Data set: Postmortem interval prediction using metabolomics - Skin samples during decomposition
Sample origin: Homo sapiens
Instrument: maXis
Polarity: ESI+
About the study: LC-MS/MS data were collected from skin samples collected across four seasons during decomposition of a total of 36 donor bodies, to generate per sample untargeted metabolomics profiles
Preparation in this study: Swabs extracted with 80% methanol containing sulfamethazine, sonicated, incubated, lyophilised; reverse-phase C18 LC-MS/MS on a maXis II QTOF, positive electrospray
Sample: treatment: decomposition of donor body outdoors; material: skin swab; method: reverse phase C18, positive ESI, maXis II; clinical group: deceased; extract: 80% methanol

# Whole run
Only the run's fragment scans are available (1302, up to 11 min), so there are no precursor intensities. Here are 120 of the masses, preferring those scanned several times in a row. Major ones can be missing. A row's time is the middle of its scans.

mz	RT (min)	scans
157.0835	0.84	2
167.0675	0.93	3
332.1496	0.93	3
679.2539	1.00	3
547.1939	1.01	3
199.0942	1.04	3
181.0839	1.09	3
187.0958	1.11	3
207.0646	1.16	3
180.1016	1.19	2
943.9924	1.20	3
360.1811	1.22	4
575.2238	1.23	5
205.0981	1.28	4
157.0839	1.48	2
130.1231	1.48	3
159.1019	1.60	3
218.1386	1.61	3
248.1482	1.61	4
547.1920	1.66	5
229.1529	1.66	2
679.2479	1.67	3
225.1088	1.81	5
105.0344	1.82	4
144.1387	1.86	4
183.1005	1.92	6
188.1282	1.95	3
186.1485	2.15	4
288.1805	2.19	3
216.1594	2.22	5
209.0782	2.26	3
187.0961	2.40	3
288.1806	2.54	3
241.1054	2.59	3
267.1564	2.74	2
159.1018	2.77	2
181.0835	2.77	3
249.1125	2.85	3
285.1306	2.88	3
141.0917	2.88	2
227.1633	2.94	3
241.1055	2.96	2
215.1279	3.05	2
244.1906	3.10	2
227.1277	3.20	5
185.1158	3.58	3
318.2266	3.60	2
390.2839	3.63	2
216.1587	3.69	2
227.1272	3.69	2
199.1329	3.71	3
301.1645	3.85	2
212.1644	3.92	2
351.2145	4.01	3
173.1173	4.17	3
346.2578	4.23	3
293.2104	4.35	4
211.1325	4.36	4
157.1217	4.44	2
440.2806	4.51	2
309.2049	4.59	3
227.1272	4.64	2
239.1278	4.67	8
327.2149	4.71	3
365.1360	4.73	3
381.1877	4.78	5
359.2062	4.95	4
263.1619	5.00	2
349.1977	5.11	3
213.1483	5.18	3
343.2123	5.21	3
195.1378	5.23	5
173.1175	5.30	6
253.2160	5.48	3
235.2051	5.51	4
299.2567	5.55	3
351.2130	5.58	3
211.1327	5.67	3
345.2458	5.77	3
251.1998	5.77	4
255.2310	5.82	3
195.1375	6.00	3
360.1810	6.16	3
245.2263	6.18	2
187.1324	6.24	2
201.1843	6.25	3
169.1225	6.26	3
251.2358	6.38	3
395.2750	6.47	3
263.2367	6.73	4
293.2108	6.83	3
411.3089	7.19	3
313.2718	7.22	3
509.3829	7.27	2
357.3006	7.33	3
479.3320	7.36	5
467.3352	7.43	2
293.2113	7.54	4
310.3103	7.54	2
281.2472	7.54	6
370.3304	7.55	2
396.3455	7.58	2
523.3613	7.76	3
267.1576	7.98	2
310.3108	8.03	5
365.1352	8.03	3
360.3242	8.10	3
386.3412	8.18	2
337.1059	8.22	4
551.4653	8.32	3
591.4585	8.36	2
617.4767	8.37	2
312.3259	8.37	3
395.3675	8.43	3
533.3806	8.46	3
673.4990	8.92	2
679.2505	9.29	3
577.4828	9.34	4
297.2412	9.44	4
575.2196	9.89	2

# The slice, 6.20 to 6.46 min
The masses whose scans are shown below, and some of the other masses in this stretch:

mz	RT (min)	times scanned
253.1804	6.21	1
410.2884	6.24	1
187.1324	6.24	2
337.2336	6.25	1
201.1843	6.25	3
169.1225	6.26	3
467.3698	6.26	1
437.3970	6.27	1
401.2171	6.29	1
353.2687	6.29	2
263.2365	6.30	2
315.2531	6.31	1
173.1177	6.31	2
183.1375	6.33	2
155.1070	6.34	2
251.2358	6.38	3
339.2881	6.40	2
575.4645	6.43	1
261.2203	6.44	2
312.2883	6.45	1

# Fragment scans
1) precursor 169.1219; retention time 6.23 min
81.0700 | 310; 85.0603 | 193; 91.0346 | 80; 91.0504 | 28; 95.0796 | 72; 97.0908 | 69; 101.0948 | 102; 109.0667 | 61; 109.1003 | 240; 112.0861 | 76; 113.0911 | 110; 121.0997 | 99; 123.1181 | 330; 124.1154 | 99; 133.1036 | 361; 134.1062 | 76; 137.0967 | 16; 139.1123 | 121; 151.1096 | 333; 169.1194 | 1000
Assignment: Precursor loses CH2O to 139.1123, CH2O2 to 123.1181, C2H4O2 to 109.1003. Low-mass fragments fit 123.1181 C9H15+, 109.0667 C7H9O+.

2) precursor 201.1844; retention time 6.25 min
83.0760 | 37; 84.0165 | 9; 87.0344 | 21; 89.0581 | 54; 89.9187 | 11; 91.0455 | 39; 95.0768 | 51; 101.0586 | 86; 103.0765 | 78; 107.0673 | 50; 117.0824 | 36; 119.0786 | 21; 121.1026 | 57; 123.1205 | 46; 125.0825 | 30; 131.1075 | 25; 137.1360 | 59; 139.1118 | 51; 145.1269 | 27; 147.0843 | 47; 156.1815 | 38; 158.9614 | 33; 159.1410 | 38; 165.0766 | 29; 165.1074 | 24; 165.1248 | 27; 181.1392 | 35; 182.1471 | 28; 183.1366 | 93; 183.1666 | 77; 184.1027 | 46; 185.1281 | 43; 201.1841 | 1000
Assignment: Best ion formula, uncertain: C12H25O2+.

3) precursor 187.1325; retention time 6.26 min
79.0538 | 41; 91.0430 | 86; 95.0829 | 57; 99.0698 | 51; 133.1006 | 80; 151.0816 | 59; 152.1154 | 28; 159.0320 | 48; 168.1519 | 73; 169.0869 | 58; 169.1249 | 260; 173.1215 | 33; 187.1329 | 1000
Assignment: Ion formula C10H19O3+; adduct and structure open. This scan alone may not settle the call.

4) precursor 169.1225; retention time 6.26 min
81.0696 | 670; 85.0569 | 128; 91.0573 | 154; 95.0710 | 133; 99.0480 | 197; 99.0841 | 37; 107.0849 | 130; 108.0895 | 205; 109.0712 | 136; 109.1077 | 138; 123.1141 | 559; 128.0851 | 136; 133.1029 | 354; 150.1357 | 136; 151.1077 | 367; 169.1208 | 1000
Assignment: Ion C10H17O2+, likely [M+H]+ of C10H16O2; structure open.

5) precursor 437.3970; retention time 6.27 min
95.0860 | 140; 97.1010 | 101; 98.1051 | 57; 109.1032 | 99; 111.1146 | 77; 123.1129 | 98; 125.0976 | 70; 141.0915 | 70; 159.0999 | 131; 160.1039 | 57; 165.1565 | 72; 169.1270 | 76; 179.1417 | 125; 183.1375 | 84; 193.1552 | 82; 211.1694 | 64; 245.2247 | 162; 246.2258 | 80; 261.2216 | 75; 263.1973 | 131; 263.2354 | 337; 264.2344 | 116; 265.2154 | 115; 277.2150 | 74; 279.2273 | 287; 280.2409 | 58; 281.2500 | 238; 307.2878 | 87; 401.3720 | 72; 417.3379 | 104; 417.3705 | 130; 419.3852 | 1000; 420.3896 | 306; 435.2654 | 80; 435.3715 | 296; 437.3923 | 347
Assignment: Best ion formula, uncertain: C28H53O3+.
Fragment ions: 419.3852 C28H51O2+ (H2O lost) | 281.2500 C18H33O2+ (C10H20O lost) | 265.2154 C17H29O2+ (C11H24O lost) | 263.2354 C18H31O+ (C10H22O2 lost) | 211.1694 C13H23O2+ | 183.1375 C11H19O2+ | 179.1417 C12H19O+ | 159.0999 C8H15O3+ | 141.0915 C8H13O2+ | 125.0976 C8H13O+ | 97.1010 C7H13+ | 95.0860 C7H11+

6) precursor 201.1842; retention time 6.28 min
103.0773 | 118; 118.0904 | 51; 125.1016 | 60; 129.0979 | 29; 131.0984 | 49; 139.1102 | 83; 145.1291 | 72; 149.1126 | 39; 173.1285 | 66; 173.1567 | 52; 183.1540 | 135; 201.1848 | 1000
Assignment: Best ion formula, uncertain: C12H25O2+.

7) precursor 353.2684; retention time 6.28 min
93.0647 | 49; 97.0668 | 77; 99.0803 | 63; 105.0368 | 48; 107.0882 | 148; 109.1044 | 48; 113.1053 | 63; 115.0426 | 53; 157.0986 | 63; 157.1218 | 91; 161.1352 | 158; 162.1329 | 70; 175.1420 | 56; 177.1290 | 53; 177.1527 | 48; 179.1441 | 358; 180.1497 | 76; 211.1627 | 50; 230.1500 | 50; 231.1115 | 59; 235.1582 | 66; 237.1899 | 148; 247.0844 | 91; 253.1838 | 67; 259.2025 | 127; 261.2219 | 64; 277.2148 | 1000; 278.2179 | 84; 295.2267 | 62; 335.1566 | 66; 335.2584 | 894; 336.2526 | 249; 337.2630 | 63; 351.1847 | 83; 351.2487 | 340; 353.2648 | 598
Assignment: Ion formula C21H37O4+; adduct and structure open.
Fragment ions: 353.2648 C21H37O4+ (precursor) | 335.2584 C21H35O3+ (H2O lost) | 295.2267 C18H31O3+ (C3H6O lost) | 277.2148 C18H29O2+ (C3H8O2 lost) | 261.2219 C18H29O+ (C3H8O3 lost) | 179.1441 C12H19O+ (C9H18O3 lost) | 177.1290 C12H17O+ (C9H20O3 lost) | 157.1218 C9H17O2+ (C12H20O2 lost) | 99.0803 C6H11O+

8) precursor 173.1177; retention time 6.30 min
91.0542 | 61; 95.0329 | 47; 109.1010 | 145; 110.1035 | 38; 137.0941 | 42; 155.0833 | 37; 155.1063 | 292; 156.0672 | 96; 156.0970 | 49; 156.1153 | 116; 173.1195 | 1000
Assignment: Precursor loses CH2O2 + H2O to 109.1010. Tentative formulas, best first: C9H17O3+, score 0.80. The first would be C9H16O3 as [M+H]+. Under C9H17O3+: peaks explained: 155.1063 C9H15O2+, 109.1010 C8H13+, 91.0542 C7H7+.

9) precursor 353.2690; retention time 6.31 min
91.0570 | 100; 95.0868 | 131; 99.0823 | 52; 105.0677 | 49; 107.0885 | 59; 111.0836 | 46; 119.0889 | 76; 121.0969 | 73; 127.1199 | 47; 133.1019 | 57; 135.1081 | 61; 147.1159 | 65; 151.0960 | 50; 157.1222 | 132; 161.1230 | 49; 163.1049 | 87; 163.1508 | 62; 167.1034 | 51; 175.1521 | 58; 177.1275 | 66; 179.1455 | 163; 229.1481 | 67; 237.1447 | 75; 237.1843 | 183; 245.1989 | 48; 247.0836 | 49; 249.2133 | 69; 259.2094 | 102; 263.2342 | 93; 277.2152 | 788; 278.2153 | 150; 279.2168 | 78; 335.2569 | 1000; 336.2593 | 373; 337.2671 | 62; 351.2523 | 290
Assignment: Precursor loses H2O to 335.2569. Low-mass fragments fit 133.1019 C10H13+, 99.0823 C6H11O+, 95.0868 C7H11+.

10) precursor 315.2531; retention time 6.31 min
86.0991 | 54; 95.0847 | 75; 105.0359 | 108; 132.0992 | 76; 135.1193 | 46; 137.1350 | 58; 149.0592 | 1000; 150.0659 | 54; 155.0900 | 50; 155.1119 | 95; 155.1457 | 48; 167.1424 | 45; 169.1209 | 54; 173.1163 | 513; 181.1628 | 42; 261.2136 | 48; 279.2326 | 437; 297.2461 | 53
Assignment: Ion C18H35O4+, likely [M+H]+ of C18H34O4; structure open.

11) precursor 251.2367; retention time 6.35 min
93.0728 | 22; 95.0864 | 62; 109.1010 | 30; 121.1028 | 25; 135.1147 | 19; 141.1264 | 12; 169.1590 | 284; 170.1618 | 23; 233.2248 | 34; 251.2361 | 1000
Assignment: Ion C17H31O+, likely [M+H]+ of C17H30O; structure open.
Chance of each structure for C17H30O [M+H]+: CCCCCCCCC(=O)C=CC1CCCCC1 (in silico) (0.15) | 1,5-dicyclohexylpentan-3-one, O=C(CCC1CCCCC1)CCC1CCCCC1 (0.03) | not listed (0.82)
Fragment ions: 251.2361 C17H31O+ (precursor) | 233.2248 C17H29+ (H2O lost) | 169.1590 C11H21O+ (C6H10 lost) | 141.1264 C9H17O+ (C8H14 lost) | 121.1028 C9H13+ (C8H18O lost) | 109.1010 C8H13+ (C9H18O lost) | 95.0864 C7H11+ (C10H20O lost)

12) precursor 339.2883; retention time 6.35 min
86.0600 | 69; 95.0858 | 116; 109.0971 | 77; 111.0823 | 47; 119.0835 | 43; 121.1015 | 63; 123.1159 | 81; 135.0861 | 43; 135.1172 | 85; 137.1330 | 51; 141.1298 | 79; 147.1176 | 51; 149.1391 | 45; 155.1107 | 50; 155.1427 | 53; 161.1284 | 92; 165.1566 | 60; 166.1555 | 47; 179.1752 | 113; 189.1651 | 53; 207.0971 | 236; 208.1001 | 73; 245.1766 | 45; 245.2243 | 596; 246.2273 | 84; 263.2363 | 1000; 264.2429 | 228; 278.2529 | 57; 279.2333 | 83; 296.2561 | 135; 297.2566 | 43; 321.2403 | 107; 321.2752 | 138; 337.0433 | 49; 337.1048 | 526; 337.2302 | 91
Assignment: Best ion formula, uncertain: C21H39O3+.
Fragment ions: 279.2333 C18H31O2+ (C3H8O lost) | 263.2363 C18H31O+ (C3H8O2 lost) | 245.2243 C18H29+ | 155.1427 C10H19O+ (C11H20O2 lost) | 147.1176 C11H15+ | 137.1330 C10H17+ | 135.1172 C10H15+ | 123.1159 C9H15+ | 121.1015 C9H13+ | 95.0858 C7H11+

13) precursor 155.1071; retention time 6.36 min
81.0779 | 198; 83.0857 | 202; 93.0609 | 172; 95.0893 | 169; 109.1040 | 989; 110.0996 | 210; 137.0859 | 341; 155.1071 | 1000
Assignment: Best ion formula, uncertain: C9H15O2+.

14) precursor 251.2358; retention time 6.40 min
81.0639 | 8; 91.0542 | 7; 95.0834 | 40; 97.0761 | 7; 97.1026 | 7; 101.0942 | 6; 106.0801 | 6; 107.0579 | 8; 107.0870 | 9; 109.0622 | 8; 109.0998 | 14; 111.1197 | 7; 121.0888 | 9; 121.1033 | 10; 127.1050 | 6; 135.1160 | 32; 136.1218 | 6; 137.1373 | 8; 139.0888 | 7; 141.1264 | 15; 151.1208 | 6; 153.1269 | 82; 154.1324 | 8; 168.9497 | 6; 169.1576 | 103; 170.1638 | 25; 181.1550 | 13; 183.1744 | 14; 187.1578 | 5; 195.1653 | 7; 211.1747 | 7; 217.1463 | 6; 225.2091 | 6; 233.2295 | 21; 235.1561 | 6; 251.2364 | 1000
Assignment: Best ion formula, uncertain: C17H31O+.
Chance of each structure for C17H30O [M+H]+: CC1(C)CCCC2(C)C(CCCO)C3CCC2C31 (0.13) | CCC12CCC3C(C)(C)CCCC3(C)C1COC2 (0.04) | not listed (0.83)
Fragment ions: 251.2364 C17H31O+ (precursor) | 183.1744 C12H23O+ (C5H8 lost) | 169.1576 C11H21O+ (C6H10 lost) | 153.1269 C10H17O+ (C7H14 lost) | 141.1264 C9H17O+ (C8H14 lost) | 135.1160 C10H15+ (C7H16O lost) | 109.0998 C8H13+ (C9H18O lost) | 107.0870 C8H11+ (C9H20O lost) | 97.1026 C7H13+ (C10H18O lost) | 91.0542 C7H7+

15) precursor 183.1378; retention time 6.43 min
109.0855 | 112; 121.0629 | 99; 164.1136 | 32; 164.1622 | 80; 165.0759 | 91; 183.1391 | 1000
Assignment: Ion formula C11H19O2+; adduct and structure open. This scan alone may not settle the call.

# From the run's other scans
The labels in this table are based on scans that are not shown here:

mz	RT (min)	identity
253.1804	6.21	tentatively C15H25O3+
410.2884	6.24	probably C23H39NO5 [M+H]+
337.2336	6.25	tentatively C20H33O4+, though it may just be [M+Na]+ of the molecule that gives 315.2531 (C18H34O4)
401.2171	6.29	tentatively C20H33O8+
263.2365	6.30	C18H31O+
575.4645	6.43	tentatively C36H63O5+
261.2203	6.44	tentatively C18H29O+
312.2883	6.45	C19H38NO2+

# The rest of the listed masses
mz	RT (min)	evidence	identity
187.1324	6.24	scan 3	probably C10H19O3+
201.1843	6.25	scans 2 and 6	tentatively C12H25O2+
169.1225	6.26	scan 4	probably C10H16O2 [M+H]+
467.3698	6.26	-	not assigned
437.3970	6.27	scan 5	tentatively C28H53O3+
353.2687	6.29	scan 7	C21H37O4+
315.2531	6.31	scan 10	probably C18H34O4 [M+H]+
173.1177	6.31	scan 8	not assigned
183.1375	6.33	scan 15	probably C11H19O2+
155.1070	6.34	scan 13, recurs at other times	tentatively C9H15O2+ (perhaps background, or a peak's tail)
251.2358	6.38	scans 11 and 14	probably C17H30O [M+H]+
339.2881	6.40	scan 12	tentatively C21H39O3+